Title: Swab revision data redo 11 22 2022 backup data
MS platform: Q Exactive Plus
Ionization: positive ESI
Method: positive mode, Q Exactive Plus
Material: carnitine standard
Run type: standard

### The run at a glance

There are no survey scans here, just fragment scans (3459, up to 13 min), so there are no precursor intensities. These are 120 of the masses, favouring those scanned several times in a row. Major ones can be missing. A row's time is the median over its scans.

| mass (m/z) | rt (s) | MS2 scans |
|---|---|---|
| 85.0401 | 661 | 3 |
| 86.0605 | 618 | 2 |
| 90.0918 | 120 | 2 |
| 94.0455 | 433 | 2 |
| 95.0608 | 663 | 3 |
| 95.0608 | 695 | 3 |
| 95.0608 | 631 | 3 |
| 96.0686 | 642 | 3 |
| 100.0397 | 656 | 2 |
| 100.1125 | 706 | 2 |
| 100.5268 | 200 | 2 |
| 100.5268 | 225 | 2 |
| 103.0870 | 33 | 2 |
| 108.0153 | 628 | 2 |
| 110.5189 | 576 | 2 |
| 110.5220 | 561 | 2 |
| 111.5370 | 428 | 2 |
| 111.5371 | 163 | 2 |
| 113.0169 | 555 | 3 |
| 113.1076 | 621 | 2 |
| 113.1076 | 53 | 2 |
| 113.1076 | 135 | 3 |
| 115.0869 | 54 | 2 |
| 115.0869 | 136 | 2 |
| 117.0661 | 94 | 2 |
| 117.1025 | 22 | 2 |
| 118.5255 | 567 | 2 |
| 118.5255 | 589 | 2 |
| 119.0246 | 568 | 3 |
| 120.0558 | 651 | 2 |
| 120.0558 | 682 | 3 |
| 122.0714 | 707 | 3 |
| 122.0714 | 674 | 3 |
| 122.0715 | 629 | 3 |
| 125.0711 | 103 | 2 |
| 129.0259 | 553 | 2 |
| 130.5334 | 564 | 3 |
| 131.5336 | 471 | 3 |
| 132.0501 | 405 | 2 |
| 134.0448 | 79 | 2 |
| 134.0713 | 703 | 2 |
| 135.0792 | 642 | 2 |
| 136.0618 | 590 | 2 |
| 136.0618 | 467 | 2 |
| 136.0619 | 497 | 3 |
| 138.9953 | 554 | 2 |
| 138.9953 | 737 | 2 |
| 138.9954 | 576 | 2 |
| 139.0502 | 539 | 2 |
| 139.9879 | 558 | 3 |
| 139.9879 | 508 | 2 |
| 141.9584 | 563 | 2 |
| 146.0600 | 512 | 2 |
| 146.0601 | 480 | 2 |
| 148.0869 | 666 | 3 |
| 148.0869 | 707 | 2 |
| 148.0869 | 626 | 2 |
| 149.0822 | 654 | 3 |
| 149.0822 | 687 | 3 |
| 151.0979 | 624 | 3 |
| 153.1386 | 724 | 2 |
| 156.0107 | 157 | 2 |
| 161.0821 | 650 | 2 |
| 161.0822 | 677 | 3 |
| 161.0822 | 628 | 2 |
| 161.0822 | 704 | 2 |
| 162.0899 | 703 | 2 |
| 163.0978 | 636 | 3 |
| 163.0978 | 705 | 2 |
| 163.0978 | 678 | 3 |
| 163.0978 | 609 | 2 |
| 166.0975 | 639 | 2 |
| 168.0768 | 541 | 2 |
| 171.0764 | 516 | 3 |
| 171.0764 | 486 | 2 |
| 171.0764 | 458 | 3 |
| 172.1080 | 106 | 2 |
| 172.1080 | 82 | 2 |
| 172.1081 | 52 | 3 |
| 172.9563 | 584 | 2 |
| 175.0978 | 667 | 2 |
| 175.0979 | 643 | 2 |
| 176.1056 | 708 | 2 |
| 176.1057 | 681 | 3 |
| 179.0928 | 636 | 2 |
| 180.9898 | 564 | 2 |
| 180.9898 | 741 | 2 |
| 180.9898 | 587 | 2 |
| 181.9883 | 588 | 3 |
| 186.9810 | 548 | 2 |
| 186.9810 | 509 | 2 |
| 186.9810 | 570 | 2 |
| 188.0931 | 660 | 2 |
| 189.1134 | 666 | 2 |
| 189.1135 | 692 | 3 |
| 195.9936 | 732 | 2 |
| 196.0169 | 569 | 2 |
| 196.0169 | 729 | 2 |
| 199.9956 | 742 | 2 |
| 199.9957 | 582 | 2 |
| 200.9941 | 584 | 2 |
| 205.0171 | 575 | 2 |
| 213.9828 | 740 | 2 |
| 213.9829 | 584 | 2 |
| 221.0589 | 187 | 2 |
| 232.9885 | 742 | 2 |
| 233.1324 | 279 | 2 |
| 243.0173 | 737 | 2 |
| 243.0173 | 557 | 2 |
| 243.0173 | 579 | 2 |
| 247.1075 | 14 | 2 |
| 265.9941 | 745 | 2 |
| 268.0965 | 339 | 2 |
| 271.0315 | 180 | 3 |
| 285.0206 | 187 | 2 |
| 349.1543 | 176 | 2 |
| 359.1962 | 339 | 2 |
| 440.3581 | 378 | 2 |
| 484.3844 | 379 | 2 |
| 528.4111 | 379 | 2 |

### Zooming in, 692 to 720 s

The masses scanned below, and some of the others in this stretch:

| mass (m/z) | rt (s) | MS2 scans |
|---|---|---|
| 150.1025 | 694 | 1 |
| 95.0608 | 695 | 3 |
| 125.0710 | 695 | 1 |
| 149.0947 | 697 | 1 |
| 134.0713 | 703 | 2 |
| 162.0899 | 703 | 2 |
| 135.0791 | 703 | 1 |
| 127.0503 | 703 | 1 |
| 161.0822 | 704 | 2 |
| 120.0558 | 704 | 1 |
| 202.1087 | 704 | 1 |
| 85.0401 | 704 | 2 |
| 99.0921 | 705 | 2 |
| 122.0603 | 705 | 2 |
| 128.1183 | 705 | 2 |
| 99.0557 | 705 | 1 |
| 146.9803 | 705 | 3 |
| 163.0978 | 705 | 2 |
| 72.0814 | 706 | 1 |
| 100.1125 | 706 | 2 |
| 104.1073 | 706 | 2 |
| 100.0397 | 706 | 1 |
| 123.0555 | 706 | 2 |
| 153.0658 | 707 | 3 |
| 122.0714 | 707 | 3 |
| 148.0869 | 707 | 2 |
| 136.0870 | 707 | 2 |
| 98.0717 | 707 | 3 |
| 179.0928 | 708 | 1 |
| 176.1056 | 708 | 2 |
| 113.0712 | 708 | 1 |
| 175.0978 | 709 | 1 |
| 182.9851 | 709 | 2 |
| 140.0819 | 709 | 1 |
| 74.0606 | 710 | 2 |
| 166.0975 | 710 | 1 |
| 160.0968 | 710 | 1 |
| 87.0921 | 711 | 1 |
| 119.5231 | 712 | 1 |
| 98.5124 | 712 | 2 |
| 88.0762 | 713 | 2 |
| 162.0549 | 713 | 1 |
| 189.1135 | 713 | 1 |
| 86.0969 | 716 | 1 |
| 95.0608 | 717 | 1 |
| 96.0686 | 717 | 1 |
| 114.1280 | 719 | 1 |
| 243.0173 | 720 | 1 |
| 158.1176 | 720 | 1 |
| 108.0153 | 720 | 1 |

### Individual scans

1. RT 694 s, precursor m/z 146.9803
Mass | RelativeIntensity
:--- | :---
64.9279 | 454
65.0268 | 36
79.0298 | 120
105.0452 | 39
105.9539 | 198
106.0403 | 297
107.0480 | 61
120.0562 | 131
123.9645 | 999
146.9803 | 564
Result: Likely magnesium adduct ion: MgC2H4N2O2Cl+.

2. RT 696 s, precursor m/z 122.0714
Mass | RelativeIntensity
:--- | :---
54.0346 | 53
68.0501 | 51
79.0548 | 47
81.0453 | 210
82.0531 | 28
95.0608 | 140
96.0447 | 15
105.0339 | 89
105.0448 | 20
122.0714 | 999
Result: Composition C6H8N3+; not identified further.
Annotated peaks:
  54.0346 C3H4N+
  68.0501 C4H6N+
  81.0453 C4H5N2+
  95.0608 C5H7N2+
  105.0448 C6H5N2+
  122.0714 precursor

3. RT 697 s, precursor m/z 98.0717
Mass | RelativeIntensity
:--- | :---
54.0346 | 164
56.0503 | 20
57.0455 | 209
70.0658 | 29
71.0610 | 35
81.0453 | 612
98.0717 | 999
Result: Composition C4H8N3+; not identified further.
Annotated peaks:
  54.0346 C3H4N+
  57.0455 C2H5N2+
  71.0610 C3H7N2+
  81.0453 C4H5N2+
  98.0717 precursor

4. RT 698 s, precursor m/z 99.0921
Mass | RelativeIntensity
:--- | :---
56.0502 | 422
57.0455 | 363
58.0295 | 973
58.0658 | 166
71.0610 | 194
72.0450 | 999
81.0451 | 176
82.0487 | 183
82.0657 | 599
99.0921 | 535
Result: Composition C5H11N2+; not identified further.

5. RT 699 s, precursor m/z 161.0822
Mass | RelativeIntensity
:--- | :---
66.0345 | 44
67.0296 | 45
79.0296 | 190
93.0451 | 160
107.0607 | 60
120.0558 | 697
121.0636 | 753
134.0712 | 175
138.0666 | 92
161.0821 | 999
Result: Composition C8H9N4+; not identified further.
Annotated peaks:
  66.0345 C4H4N+
  67.0296 C3H3N2+
  79.0296 C4H3N2+
  93.0451 C5H5N2+
  107.0607 C6H7N2+
  120.0558 C6H6N3+
  121.0636 C6H7N3+•
  134.0712 C7H8N3+
  161.0821 precursor

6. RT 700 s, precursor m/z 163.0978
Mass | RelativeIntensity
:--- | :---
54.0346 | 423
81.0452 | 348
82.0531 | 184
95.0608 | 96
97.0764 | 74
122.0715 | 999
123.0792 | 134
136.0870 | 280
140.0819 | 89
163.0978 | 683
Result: Composition C8H11N4+; not identified further.
Annotated peaks:
  54.0346 C3H4N+
  81.0452 C4H5N2+
  95.0608 C5H7N2+
  97.0764 C5H9N2+
  122.0715 C6H8N3+
  123.0792 C6H9N3+•
  136.0870 C7H10N3+
  163.0978 precursor

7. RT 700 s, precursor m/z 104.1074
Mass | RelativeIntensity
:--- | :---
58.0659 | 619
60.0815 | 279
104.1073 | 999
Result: Composition C5H14NO+; not identified further. Likely class: Organonitrogen compounds.
Annotated peaks:
  58.0659 C3H8N+
  60.0815 C3H10N+
  104.1073 precursor

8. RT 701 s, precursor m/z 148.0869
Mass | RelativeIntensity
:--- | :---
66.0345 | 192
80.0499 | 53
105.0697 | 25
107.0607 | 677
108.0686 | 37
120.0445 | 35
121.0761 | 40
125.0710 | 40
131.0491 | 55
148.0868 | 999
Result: Composition C8H10N3+; not identified further.
Annotated peaks:
  66.0345 C4H4N+
  80.0499 C5H6N+
  107.0607 C6H7N2+
  121.0761 C7H9N2+
  148.0868 precursor

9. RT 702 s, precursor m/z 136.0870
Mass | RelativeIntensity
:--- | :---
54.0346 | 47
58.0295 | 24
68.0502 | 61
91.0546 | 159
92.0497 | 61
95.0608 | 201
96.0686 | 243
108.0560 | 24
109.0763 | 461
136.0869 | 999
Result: Composition C7H10N3+; not identified further.
Annotated peaks:
  54.0346 C3H4N+
  68.0502 C4H6N+
  92.0497 C6H6N+
  95.0608 C5H7N2+
  108.0560 C5H6N3+
  109.0763 C6H9N2+
  136.0869 precursor

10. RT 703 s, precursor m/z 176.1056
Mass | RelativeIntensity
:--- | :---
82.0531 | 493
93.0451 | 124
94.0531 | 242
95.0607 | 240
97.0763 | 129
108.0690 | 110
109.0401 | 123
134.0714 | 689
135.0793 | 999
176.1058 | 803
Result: Unknown.

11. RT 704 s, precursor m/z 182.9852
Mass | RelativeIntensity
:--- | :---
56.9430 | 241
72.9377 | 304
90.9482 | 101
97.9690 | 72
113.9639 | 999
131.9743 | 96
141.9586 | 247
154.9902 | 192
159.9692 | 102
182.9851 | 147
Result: Likely inorganic or metal-containing ion.

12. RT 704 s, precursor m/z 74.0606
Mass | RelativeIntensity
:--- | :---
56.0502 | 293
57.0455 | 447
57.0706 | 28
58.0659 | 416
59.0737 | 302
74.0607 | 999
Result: Ion C3H8NO+, likely [M+H]+ of C3H7NO; structure open.

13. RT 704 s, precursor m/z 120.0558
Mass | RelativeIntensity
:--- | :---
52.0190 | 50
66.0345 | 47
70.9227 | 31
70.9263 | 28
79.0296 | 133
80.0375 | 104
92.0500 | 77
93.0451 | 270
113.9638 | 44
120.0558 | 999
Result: Composition C6H6N3+; not identified further.
Annotated peaks:
  52.0190 C3H2N+
  66.0345 C4H4N+
  79.0296 C4H3N2+
  80.0375 C4H4N2+•
  93.0451 C5H5N2+
  120.0558 precursor

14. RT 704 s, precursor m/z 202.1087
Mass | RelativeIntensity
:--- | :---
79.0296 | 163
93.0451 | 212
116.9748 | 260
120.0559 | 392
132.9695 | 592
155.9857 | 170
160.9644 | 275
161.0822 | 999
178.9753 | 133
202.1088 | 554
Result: Composition C10H12N5+; not identified further. This scan alone may not settle the call.
Annotated peaks:
  79.0296 C4H3N2+
  93.0451 C5H5N2+
  120.0559 C6H6N3+
  161.0822 C8H9N4+
  202.1088 precursor

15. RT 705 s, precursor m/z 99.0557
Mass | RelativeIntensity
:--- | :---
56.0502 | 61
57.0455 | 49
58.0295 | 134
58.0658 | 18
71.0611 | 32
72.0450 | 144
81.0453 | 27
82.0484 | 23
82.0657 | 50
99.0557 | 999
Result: Composition C4H7N2O+; not identified further.
Annotated peaks:
  56.0502 C3H6N+
  57.0455 C2H5N2+
  58.0295 C2H4NO+
  71.0611 C3H7N2+
  72.0450 C3H6NO+
  81.0453 C4H5N2+
  99.0557 precursor

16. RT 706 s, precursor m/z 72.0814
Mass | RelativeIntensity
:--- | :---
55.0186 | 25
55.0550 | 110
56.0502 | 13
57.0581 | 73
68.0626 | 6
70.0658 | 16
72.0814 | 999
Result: Ion C4H10N+, likely [M+H]+ of C4H9N; structure open.
Annotated peaks:
  55.0550 C4H7+
  56.0502 C3H6N+
  72.0814 precursor
Ranked candidates:
  Pyrrolidine, C1CCNC1 as [M+H]+ 24%
  1-amino-2-methylpropan-2-ol, CC(C)(O)CN as [M+H-H2O]+ 5%
  other 71%

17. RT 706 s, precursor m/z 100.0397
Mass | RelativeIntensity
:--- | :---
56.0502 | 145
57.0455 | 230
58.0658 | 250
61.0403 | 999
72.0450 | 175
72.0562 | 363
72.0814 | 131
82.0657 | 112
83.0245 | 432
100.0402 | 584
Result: Tentative composition C4H6NO2+. The call may need more than this one scan.

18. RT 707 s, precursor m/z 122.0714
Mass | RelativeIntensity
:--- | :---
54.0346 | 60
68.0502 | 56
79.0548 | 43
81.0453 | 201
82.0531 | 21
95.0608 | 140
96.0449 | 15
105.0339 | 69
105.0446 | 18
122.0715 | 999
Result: Composition C6H8N3+; not identified further.
Annotated peaks:
  54.0346 C3H4N+
  68.0502 C4H6N+
  81.0453 C4H5N2+
  95.0608 C5H7N2+
  105.0446 C6H5N2+
  122.0715 precursor

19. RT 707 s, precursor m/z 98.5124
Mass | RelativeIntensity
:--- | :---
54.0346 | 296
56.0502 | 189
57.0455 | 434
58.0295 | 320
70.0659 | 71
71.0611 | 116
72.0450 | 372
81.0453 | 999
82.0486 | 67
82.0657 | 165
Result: Unknown.

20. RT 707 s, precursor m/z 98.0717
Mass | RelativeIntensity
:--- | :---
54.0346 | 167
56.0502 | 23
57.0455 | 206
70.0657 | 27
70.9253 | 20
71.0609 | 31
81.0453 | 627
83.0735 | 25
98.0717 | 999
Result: Composition C4H8N3+; not identified further.
Annotated peaks:
  54.0346 C3H4N+
  57.0455 C2H5N2+
  71.0609 C3H7N2+
  81.0453 C4H5N2+
  98.0717 precursor

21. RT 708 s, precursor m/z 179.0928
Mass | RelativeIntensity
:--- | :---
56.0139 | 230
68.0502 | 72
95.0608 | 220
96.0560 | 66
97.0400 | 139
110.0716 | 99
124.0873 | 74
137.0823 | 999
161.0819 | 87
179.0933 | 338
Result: Composition C8H11N4O+; not identified further. Likely class: Azoles.
Annotated peaks:
  56.0139 C2H2NO+
  68.0502 C4H6N+
  95.0608 C5H7N2+
  96.0560 C4H6N3+
  97.0400 C4H5N2O+
  110.0716 C5H8N3+
  124.0873 C6H10N3+
  137.0823 C6H9N4+
  161.0819 C8H9N4+
  179.0933 precursor

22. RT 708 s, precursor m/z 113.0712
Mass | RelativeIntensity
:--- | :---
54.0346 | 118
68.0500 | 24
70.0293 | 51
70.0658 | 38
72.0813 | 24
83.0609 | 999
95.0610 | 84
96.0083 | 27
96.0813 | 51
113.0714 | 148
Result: Ion C5H9N2O+, likely [M+H]+ of C5H8N2O; structure open.
Annotated peaks:
  54.0346 C3H4N+
  70.0293 C3H4NO+
  83.0609 C4H7N2+
  95.0610 C5H7N2+
  113.0714 precursor

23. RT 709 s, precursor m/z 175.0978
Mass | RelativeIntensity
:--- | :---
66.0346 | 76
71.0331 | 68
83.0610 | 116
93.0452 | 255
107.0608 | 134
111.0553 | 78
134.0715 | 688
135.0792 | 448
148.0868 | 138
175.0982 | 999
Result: Composition C9H11N4+; not identified further.
Annotated peaks:
  66.0346 C4H4N+
  83.0610 C4H7N2+
  93.0452 C5H5N2+
  107.0608 C6H7N2+
  134.0715 C7H8N3+
  135.0792 C7H9N3+•
  148.0868 C8H10N3+
  175.0982 precursor

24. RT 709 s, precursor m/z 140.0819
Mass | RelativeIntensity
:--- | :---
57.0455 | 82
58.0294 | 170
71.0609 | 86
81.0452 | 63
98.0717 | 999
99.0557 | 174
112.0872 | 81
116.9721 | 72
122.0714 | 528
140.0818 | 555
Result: Ion C6H10N3O+, likely [M+H]+ of C6H9N3O; structure open.
Annotated peaks:
  57.0455 C2H5N2+
  58.0294 C2H4NO+
  71.0609 C3H7N2+
  81.0452 C4H5N2+
  98.0717 C4H8N3+
  99.0557 C4H7N2O+
  112.0872 C5H10N3+
  122.0714 C6H8N3+
  140.0818 precursor

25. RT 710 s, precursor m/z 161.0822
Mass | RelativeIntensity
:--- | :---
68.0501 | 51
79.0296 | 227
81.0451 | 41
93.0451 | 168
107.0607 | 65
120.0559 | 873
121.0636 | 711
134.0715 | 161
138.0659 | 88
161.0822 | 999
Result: Composition C8H9N4+; not identified further.
Annotated peaks:
  68.0501 C4H6N+
  79.0296 C4H3N2+
  81.0451 C4H5N2+
  93.0451 C5H5N2+
  107.0607 C6H7N2+
  120.0559 C6H6N3+
  121.0636 C6H7N3+•
  134.0715 C7H8N3+
  161.0822 precursor

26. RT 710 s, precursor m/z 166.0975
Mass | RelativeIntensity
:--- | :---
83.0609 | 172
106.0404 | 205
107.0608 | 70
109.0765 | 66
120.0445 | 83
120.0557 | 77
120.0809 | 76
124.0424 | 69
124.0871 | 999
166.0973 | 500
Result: Ion C8H12N3O+, likely [M+H]+ of C8H11N3O; structure open.
Annotated peaks:
  83.0609 C4H7N2+
  106.0404 C5H4N3+
  107.0608 C6H7N2+
  109.0765 C6H9N2+
  120.0445 C7H6NO+
  120.0557 C6H6N3+
  124.0871 C6H10N3+
  166.0973 precursor

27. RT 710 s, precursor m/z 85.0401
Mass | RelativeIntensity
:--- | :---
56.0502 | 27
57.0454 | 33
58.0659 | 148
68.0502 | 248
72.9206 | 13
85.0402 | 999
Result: Tentative composition C3H5N2O+. This scan alone may not settle the call.

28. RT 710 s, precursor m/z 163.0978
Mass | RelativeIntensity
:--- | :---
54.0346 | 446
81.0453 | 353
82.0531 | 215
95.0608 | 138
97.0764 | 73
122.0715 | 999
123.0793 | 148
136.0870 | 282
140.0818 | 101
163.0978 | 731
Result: Composition C8H11N4+; not identified further.
Annotated peaks:
  54.0346 C3H4N+
  81.0453 C4H5N2+
  95.0608 C5H7N2+
  97.0764 C5H9N2+
  122.0715 C6H8N3+
  123.0793 C6H9N3+•
  136.0870 C7H10N3+
  163.0978 precursor

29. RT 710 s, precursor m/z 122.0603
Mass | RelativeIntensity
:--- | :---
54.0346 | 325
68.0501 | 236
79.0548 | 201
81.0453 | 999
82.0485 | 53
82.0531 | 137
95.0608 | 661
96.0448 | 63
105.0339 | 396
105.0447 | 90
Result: Ion C7H8NO+, likely [M+H]+ of C7H7NO; structure open.

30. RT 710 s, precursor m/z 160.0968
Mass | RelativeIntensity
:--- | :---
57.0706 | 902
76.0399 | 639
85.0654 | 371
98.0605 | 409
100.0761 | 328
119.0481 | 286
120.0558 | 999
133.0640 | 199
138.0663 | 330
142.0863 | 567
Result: Ion C7H14NO3+, likely [M+H]+ of C7H13NO3; structure open.
Annotated peaks:
  57.0706 C4H9+
  76.0399 C2H6NO2+
  85.0654 C5H9O+
  98.0605 C5H8NO+
  100.0761 C5H10NO+
  142.0863 C7H12NO2+

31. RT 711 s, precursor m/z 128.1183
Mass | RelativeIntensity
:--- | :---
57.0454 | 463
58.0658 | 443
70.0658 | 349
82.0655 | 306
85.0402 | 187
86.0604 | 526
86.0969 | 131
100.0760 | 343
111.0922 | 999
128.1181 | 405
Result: Ion C6H14N3+, likely [M+H]+ of C6H13N3; structure open.
Annotated peaks:
  57.0454 C2H5N2+
  58.0658 C3H8N+
  70.0658 C4H8N+
  82.0655 C5H8N+
  86.0969 C5H12N+
  111.0922 C6H11N2+
  128.1181 precursor

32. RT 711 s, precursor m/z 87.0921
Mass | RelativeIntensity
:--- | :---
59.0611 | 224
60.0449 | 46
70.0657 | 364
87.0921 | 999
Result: Ion C4H11N2+, likely [M+H]+ of C4H10N2; structure open.
Annotated peaks:
  59.0611 C2H7N2+
  70.0657 C4H8N+
  87.0921 precursor

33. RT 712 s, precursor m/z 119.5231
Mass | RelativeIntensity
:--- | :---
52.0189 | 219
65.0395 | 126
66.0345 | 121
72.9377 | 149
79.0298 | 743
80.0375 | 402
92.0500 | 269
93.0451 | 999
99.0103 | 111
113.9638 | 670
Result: Unassigned.

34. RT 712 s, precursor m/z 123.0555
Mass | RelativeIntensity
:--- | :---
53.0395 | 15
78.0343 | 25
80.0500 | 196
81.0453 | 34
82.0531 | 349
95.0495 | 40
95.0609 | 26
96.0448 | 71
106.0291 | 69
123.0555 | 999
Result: Likely Nicotinamide, NC(=O)c1cccnc1 (C6H6N2O, [M+H]+). Likely class: Pyridines and derivatives.
Annotated peaks:
  53.0395 C4H5+
  78.0343 C5H4N+
  80.0500 C5H6N+
  81.0453 C4H5N2+
  95.0609 C5H7N2+
  96.0448 C5H6NO+
  106.0291 C6H4NO+
  123.0555 precursor
Ranked candidates for C6H6N2O [M+H]+:
  Nicotinamide, NC(=O)c1cccnc1 90%
  other 10%

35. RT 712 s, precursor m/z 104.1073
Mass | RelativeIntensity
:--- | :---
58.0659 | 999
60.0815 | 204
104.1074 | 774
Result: Composition C5H14NO+; not identified further. Likely class: Organonitrogen compounds.
Annotated peaks:
  58.0659 C3H8N+
  60.0815 C3H10N+
  104.1074 precursor

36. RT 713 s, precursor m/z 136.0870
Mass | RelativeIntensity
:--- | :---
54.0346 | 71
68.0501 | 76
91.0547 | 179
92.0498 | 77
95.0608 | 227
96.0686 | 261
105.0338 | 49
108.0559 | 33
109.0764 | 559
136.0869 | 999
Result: Composition C7H10N3+; not identified further.
Annotated peaks:
  54.0346 C3H4N+
  68.0501 C4H6N+
  92.0498 C6H6N+
  95.0608 C5H7N2+
  108.0559 C5H6N3+
  109.0764 C6H9N2+
  136.0869 precursor

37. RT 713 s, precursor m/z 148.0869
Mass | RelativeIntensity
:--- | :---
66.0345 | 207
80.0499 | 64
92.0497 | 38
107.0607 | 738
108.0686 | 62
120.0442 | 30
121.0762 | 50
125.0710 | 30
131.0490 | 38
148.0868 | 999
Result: Elutes with scan 26, and together they fit one molecule, C8H11N3O, as [M+H]+ there and [M+H-H2O]+ here. The ion is then C8H10N3+.
Annotated peaks:
  66.0345 C4H4N+
  80.0499 C5H6N+
  92.0497 C6H6N+
  107.0607 C6H7N2+
  121.0762 C7H9N2+
  148.0868 precursor

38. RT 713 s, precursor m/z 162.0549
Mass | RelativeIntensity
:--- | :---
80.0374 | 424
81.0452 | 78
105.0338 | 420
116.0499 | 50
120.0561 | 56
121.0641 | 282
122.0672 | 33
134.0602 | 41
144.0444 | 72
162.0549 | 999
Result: Composition C9H8NO2+; not identified further.

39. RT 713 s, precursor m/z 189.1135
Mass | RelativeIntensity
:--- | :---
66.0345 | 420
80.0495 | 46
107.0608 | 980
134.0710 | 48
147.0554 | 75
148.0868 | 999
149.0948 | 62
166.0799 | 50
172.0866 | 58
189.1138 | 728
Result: Composition C10H13N4+; not identified further.
Annotated peaks:
  66.0345 C4H4N+
  80.0495 C5H6N+
  107.0608 C6H7N2+
  134.0710 C7H8N3+
  148.0868 C8H10N3+
  172.0866 C10H10N3+
  189.1138 precursor

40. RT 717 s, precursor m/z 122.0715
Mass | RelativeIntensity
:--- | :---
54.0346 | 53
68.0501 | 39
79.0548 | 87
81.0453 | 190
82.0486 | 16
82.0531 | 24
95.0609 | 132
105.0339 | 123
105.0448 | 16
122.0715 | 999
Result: Composition C6H8N3+; not identified further.
Annotated peaks:
  54.0346 C3H4N+
  68.0501 C4H6N+
  81.0453 C4H5N2+
  95.0609 C5H7N2+
  105.0448 C6H5N2+
  122.0715 precursor

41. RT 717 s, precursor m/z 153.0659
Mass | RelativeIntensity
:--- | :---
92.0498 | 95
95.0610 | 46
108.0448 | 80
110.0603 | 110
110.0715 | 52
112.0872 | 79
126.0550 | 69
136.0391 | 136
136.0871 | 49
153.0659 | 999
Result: Ion C7H9N2O2+, likely [M+H]+ of C7H8N2O2; structure open.
Annotated peaks:
  92.0498 C6H6N+
  95.0610 C5H7N2+
  108.0448 C6H6NO+
  110.0603 C6H8NO+
  126.0550 C6H8NO2+
  136.0391 C7H6NO2+
  153.0659 precursor

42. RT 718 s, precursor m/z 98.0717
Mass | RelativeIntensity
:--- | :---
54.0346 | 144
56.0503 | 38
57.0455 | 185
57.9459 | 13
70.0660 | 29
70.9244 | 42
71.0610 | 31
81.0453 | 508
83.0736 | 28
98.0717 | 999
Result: Composition C4H8N3+; not identified further.
Annotated peaks:
  54.0346 C3H4N+
  56.0503 C3H6N+
  57.0455 C2H5N2+
  71.0610 C3H7N2+
  81.0453 C4H5N2+
  98.0717 precursor

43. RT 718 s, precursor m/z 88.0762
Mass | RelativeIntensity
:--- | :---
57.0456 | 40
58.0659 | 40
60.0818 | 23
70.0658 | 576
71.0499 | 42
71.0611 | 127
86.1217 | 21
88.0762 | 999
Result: Ion C4H10NO+, likely [M+H]+ of C4H9NO; structure open.
Annotated peaks:
  58.0659 C3H8N+
  70.0658 C4H8N+
  71.0499 C4H7O+
  88.0762 precursor
Ranked candidates for C4H9NO [M+H]+:
  3-iminobutan-2-ol, CC(=N)C(C)O 6%
  4-iminobutan-2-ol, CC(O)CC=N 6%
  4-iminobutan-1-ol, N=CCCCO 5%
  other 83%

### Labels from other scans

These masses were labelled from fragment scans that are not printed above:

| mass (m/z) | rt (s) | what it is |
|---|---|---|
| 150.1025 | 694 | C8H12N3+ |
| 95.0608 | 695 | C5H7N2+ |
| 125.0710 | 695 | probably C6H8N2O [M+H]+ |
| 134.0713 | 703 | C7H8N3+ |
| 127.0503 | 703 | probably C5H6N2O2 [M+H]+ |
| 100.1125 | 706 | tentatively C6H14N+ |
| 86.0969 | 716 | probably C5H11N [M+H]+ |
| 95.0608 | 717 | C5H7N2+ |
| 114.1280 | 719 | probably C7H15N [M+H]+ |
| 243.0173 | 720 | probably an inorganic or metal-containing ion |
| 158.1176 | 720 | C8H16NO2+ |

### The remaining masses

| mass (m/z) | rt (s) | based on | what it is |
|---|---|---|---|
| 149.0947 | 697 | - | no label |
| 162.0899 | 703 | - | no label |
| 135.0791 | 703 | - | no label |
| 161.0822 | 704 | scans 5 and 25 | C8H9N4+ |
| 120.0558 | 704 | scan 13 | C6H6N3+ |
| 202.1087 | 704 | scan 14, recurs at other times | probably C10H12N5+ (perhaps background, or a peak's tail) |
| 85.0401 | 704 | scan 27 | tentatively C3H5N2O+ |
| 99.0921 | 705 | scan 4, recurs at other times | probably C5H11N2+ (perhaps background, or a peak's tail) |
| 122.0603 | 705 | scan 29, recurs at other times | probably C7H7NO [M+H]+ (perhaps background, or a peak's tail) |
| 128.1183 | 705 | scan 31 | probably C6H13N3 [M+H]+ |
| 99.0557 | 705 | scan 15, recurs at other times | C4H7N2O+ (perhaps background, or a peak's tail) |
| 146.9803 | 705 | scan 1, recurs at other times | probably a magnesium adduct ion (perhaps background, or a peak's tail) |
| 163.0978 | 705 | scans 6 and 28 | C8H11N4+ |
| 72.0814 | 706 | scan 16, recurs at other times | probably C4H9N [M+H]+ (perhaps background, or a peak's tail) |
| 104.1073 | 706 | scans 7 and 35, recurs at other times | C5H14NO+ (perhaps background, or a peak's tail) |
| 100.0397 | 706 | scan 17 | tentatively C4H6NO2+ |
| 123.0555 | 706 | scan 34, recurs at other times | likely Nicotinamide, C6H6N2O [M+H]+ (perhaps background, or a peak's tail) |
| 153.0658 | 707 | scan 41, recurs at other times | probably C7H8N2O2 [M+H]+ (perhaps background, or a peak's tail) |
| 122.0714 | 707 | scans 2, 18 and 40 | C6H8N3+ |
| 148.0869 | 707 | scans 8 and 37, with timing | probably [M+H-H2O]+ of the molecule that gives 166.0975 (C8H11N3O) |
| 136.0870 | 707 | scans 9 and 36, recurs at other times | C7H10N3+ (perhaps background, or a peak's tail) |
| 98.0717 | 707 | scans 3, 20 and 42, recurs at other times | C4H8N3+ (perhaps background, or a peak's tail) |
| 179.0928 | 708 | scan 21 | C8H11N4O+ |
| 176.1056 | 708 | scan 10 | no label |
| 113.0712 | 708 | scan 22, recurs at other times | probably C5H8N2O [M+H]+ (perhaps background, or a peak's tail) |
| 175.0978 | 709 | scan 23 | C9H11N4+ |
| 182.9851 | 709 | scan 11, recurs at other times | probably an inorganic or metal-containing ion (perhaps background, or a peak's tail) |
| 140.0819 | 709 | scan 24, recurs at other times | probably C6H9N3O [M+H]+ (perhaps background, or a peak's tail) |
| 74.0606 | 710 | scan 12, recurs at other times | probably C3H7NO [M+H]+ (perhaps background, or a peak's tail) |
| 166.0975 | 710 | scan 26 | probably C8H11N3O [M+H]+ |
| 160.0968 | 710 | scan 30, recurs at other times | probably C7H13NO3 [M+H]+ (perhaps background, or a peak's tail) |
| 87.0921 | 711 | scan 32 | probably C4H10N2 [M+H]+ |
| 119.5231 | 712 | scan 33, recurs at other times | no label (perhaps background, or a peak's tail) |
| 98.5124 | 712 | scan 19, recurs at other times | no label (perhaps background, or a peak's tail) |
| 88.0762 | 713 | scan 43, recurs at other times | probably C4H9NO [M+H]+ (perhaps background, or a peak's tail) |
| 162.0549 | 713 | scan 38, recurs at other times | probably C9H8NO2+ (perhaps background, or a peak's tail) |
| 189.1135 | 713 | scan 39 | C10H13N4+ |
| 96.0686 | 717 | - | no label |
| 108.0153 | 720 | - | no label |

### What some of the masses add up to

- At 710 s, 2 masses probably come from one molecule, C8H11N3O: 166.0975 [M+H]+ and 148.0869 [M+H-H2O]+.